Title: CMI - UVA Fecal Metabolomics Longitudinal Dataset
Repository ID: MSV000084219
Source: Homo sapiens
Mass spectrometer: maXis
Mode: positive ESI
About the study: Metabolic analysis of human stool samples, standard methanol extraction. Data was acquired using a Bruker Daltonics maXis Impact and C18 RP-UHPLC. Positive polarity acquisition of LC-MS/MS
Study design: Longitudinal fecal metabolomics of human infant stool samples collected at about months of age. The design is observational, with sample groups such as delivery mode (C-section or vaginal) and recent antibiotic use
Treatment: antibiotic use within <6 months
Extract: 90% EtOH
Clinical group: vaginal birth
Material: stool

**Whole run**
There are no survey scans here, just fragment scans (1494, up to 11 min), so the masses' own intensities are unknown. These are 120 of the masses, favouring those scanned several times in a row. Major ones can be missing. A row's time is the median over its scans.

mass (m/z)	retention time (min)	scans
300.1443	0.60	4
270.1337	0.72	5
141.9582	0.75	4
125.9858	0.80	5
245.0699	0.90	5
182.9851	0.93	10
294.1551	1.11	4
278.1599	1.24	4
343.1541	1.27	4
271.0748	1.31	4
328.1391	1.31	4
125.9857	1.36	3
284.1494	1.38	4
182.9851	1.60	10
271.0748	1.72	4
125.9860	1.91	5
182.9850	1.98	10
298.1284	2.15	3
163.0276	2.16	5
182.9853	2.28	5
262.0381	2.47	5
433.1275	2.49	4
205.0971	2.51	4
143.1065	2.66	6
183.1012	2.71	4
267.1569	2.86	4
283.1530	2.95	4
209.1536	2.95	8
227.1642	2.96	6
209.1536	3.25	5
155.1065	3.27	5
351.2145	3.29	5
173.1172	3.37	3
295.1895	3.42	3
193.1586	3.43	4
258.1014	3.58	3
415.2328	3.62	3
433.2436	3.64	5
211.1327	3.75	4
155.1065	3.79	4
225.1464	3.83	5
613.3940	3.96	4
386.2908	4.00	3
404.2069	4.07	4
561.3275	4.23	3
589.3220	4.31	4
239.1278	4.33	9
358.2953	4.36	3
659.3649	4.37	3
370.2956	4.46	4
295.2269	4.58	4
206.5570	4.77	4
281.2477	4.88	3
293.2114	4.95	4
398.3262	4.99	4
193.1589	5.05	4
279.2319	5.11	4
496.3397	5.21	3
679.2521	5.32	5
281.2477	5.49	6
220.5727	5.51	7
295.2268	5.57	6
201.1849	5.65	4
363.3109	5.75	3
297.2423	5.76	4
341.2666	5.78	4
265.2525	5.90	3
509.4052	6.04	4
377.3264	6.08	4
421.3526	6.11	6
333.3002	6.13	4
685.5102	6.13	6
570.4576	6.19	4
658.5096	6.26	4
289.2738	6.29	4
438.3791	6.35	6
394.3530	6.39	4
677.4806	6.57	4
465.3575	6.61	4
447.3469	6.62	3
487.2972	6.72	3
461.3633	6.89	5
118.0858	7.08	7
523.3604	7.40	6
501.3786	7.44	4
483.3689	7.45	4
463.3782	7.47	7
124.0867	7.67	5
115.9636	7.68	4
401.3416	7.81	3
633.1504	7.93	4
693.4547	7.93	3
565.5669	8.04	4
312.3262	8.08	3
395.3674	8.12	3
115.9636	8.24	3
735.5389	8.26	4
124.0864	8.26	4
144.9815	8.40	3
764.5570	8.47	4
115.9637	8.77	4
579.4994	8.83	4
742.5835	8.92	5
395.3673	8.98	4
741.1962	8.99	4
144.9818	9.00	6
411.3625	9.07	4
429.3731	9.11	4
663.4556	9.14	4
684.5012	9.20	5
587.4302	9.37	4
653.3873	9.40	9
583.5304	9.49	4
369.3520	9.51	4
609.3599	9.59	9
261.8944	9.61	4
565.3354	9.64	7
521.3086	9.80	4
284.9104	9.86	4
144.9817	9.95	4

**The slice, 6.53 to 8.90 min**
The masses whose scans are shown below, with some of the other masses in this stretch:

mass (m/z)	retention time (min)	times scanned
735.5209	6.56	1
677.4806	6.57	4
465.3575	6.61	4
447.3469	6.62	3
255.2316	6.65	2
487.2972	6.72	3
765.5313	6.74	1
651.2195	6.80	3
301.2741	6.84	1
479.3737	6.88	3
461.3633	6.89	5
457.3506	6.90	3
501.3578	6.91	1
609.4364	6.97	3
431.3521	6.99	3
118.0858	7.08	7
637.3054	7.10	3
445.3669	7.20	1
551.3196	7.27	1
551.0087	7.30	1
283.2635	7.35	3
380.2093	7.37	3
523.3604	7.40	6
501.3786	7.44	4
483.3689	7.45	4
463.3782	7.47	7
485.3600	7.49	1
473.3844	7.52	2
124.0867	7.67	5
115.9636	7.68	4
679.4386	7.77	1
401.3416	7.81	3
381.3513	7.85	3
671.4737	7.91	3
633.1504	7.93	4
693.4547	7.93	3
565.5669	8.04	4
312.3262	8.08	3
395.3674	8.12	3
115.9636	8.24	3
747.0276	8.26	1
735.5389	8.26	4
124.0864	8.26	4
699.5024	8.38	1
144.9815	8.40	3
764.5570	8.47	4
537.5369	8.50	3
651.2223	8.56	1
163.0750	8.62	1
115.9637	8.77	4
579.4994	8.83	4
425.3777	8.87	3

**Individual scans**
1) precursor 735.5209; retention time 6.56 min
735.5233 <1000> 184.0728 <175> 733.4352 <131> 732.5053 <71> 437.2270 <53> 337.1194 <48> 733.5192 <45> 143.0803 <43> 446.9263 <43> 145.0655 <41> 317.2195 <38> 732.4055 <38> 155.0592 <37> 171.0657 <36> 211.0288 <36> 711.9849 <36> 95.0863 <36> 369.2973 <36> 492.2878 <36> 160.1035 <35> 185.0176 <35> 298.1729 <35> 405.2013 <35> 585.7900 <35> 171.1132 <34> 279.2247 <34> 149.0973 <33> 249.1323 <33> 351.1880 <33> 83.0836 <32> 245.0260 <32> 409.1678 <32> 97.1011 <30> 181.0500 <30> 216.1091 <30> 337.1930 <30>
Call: Fragments with one fitting formula: 171.0657 C9H7N4+, 97.1011 C7H13+. No formula scored well. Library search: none.

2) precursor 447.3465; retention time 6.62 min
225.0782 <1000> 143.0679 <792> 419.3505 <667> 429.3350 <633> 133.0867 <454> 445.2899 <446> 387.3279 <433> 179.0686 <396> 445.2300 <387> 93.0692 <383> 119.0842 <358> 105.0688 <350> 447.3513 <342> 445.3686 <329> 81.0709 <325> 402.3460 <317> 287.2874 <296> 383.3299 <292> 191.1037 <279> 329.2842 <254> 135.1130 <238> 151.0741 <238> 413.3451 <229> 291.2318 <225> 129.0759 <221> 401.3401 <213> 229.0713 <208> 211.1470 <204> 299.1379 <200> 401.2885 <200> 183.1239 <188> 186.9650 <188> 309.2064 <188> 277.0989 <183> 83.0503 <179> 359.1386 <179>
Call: Ion formula probably C28H47O4+.

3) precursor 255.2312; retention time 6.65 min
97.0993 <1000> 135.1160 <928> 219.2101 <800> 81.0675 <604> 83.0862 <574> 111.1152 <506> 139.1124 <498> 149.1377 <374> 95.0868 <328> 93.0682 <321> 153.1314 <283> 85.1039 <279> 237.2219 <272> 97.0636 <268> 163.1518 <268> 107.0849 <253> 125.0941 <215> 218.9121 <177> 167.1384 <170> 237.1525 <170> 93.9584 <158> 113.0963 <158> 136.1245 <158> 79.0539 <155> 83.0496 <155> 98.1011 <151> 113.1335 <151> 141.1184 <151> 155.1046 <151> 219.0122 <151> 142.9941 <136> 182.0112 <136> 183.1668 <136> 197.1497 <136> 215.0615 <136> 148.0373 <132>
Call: The ion is C16H31O2+. This scan alone may not settle the call. Much of the strong signal is not assigned to this ion.

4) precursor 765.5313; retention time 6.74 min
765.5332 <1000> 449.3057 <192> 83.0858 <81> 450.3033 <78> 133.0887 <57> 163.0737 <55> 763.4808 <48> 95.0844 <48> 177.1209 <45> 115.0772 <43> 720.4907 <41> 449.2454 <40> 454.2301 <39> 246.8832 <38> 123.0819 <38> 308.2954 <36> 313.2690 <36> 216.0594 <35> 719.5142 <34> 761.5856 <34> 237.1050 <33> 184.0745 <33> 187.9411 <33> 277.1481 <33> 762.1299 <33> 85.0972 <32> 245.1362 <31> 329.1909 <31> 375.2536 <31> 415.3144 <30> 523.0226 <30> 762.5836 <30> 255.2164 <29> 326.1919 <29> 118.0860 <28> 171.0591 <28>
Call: Fragments with one fitting formula: 118.0860 C5H12NO2+, 83.0858 C6H11+. No formula scored well. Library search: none.

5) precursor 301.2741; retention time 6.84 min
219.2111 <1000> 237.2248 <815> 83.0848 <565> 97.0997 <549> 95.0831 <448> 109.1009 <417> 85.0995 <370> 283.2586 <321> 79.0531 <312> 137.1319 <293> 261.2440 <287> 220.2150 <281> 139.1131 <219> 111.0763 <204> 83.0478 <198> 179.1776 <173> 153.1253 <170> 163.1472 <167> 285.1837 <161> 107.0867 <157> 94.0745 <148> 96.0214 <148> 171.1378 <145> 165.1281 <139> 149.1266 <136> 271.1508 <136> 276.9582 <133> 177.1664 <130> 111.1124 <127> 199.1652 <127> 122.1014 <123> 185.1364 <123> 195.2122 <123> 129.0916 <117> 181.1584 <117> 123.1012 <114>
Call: The ion is C18H37O3+.

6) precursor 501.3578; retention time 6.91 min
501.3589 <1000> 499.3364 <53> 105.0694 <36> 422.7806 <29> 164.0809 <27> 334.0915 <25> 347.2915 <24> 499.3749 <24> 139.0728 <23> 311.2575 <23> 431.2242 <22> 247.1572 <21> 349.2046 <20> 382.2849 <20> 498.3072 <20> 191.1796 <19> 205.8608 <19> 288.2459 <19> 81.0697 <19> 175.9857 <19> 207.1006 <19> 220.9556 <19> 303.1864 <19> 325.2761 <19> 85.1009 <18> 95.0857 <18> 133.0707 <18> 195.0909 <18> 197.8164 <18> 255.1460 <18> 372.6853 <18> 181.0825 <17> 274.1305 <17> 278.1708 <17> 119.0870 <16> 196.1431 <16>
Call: Ion formula probably C31H49O5+.

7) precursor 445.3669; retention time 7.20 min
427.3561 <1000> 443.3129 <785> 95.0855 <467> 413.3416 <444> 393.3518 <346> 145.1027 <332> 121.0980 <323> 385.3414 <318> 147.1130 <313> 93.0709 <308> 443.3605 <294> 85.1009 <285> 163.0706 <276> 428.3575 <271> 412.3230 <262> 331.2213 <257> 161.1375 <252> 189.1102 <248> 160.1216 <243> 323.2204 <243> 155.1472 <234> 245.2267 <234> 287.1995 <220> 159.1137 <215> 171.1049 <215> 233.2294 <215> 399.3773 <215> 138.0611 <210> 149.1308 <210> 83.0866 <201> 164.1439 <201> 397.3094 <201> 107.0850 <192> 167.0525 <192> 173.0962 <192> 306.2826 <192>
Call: The ion is C29H49O3+. Much of the strong signal is not assigned to this ion.

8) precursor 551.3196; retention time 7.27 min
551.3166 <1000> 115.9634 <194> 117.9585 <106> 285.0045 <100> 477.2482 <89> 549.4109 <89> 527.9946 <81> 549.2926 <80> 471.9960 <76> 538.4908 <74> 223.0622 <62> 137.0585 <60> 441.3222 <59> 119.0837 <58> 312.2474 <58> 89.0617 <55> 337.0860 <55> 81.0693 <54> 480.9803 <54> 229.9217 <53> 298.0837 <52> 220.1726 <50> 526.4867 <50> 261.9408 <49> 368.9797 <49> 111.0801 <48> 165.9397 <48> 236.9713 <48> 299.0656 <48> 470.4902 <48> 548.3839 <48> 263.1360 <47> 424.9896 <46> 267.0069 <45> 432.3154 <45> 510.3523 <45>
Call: Fragments with one fitting formula: 111.0801 C7H11O+, 81.0693 C6H9+. No formula scored well. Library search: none.

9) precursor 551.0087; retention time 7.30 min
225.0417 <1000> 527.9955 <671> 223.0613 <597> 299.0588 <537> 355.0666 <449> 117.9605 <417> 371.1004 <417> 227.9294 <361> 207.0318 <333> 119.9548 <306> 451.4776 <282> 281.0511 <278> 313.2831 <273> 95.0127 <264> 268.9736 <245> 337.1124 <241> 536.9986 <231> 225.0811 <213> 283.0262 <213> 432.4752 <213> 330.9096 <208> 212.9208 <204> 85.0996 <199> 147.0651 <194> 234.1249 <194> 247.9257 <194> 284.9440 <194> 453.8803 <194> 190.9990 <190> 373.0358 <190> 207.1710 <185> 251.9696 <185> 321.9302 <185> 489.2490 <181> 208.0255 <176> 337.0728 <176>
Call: Fragments with one fitting formula: 147.0651 C6H11O4+, 95.0127 C5H3O2+. No formula scored well. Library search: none.

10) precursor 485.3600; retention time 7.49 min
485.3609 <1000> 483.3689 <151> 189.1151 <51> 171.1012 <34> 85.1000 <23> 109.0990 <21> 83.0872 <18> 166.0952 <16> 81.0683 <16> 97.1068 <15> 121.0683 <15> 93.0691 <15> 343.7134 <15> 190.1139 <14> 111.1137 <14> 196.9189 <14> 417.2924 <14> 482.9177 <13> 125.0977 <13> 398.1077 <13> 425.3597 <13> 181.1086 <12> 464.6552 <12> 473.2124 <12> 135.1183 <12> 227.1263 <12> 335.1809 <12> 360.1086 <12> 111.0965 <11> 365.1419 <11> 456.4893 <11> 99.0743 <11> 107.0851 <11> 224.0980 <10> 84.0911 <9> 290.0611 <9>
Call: The ion is C29H50NaO4+. Another ion of the same compound would help confirm this.

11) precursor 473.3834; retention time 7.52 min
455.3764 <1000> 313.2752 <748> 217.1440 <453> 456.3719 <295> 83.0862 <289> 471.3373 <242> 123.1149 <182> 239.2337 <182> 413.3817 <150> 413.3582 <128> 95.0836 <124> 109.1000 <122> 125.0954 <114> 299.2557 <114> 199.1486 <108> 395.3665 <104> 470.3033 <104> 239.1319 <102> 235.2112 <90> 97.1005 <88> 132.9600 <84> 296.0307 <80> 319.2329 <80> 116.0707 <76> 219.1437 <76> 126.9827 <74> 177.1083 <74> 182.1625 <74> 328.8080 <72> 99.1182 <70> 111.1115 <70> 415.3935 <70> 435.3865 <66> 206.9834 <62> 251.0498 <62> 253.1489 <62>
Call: The ion is C27H53O6+. This scan alone may not settle the call.

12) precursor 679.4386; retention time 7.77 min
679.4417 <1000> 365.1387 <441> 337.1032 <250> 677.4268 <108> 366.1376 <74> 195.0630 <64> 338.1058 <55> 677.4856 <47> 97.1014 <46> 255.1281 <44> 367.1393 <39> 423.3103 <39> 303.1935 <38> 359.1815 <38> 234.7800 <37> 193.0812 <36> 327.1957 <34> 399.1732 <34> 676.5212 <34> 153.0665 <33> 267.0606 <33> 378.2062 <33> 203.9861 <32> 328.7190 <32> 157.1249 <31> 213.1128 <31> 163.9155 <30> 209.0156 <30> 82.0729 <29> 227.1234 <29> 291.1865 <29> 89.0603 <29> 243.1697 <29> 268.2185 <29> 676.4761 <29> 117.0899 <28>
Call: The ion is C36H64NaO10+. Another ion of the same compound would help confirm this.

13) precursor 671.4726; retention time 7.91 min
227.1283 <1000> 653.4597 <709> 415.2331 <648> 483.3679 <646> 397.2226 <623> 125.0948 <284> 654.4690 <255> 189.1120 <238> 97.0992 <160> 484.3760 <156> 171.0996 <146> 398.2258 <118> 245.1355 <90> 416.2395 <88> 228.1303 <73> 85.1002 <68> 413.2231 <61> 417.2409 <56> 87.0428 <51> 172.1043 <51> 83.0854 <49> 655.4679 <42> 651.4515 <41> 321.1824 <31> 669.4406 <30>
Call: Ion formula probably C37H67O10+.
Peaks: 83.0854 C6H11+; 85.1002 C6H13+; 189.1120 C9H17O4+; 227.1283 C12H19O4+; 415.2331 C21H35O8+; 483.3679 C28H51O6+ (loss of C9H16O4); 653.4597 C37H65O9+ (loss of H2O); 654.4690 C37H66O9+•

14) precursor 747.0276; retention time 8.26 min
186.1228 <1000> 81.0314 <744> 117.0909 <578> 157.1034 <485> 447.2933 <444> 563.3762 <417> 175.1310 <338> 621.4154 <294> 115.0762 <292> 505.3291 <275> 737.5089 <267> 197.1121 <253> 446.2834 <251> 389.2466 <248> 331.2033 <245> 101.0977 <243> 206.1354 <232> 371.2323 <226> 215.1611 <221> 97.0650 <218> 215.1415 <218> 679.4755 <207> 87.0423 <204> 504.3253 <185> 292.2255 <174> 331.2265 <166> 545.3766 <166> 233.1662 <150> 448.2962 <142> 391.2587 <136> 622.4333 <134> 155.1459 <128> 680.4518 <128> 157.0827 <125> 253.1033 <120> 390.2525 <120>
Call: Fragments with one fitting formula: 117.0909 C6H13O2+, 97.0650 C6H9O+. No formula scored well. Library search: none.

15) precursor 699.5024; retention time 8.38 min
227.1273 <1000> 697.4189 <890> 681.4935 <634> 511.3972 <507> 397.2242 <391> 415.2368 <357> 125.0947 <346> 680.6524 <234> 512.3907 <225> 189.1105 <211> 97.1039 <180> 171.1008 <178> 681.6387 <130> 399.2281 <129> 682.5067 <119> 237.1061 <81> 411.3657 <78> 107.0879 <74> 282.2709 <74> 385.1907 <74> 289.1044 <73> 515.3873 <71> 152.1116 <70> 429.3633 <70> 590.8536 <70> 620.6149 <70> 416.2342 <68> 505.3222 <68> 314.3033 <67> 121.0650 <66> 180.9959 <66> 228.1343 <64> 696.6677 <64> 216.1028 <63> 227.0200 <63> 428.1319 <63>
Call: Ion formula probably C39H71O10+. This scan alone may not settle the call.

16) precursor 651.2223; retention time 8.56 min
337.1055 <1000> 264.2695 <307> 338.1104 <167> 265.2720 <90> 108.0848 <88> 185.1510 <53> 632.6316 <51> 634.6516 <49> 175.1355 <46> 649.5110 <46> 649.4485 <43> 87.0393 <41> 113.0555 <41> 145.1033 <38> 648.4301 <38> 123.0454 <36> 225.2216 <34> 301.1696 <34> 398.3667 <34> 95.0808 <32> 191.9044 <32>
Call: Ion formula probably C36H36NaO10+. This scan alone may not settle the call. Confidence 0.74.
Peaks: 337.1055 C20H17O5+

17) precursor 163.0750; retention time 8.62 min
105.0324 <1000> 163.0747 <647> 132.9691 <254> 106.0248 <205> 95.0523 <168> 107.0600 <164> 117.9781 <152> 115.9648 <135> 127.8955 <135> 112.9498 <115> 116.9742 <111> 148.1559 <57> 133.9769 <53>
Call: Ion formula probably C10H11O2+. Possibly formed in the source.

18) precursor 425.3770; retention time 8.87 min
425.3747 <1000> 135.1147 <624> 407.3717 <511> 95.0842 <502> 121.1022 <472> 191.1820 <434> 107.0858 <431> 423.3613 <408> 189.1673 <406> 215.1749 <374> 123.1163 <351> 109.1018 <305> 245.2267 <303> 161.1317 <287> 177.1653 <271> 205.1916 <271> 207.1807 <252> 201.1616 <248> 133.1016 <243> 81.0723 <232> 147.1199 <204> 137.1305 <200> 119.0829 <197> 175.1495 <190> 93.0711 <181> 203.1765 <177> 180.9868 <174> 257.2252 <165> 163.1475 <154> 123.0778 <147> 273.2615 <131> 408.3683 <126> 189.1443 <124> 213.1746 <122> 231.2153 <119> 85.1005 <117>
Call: The ion is C30H49O+.

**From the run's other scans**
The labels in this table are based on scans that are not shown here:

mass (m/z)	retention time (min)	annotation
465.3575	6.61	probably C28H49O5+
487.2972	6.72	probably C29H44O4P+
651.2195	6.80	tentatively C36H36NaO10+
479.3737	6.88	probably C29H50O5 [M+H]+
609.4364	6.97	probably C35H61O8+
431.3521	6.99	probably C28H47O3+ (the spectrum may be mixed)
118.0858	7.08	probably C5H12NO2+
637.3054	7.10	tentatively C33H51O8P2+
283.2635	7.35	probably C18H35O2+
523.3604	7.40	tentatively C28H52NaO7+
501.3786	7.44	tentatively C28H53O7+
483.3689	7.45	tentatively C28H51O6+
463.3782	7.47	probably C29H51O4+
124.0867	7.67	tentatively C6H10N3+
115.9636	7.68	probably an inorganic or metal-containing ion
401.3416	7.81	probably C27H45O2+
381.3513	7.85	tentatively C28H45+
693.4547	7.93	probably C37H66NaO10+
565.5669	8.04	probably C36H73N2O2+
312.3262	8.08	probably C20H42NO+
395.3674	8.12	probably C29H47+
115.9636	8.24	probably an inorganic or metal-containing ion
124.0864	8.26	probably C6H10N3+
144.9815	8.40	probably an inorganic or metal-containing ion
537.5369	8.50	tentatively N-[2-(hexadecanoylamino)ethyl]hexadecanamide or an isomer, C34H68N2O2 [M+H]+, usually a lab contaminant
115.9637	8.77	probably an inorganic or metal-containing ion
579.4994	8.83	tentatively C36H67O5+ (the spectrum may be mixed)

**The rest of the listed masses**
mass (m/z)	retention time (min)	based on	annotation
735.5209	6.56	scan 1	unknown
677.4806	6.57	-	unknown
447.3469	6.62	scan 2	tentatively C28H47O4+
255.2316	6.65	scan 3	probably C16H31O2+ (the spectrum may be mixed)
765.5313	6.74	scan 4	unknown
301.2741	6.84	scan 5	probably C18H37O3+
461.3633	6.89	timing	probably [M+H-H2O]+ of the molecule that gives 479.3737 (C29H50O5)
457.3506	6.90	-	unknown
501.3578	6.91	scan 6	tentatively C31H49O5+
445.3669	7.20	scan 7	probably C29H49O3+ (the spectrum may be mixed)
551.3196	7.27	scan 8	unknown
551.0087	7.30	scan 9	unknown
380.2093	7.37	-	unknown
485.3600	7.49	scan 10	probably C29H50NaO4+
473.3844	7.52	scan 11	probably C27H53O6+
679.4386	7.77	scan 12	probably C36H64NaO10+
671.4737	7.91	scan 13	tentatively C37H67O10+
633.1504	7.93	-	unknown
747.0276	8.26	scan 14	unknown
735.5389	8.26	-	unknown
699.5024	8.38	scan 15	tentatively C39H71O10+
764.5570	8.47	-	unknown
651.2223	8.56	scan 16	tentatively C36H36NaO10+
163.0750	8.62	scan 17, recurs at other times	tentatively C10H11O2+ (perhaps background, or a peak's tail)
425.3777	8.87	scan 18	probably C30H49O+

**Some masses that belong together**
- At 6.88 min, 2 masses probably come from one molecule, C29H50O5: 479.3737 [M+H]+ and 461.3633 [M+H-H2O]+.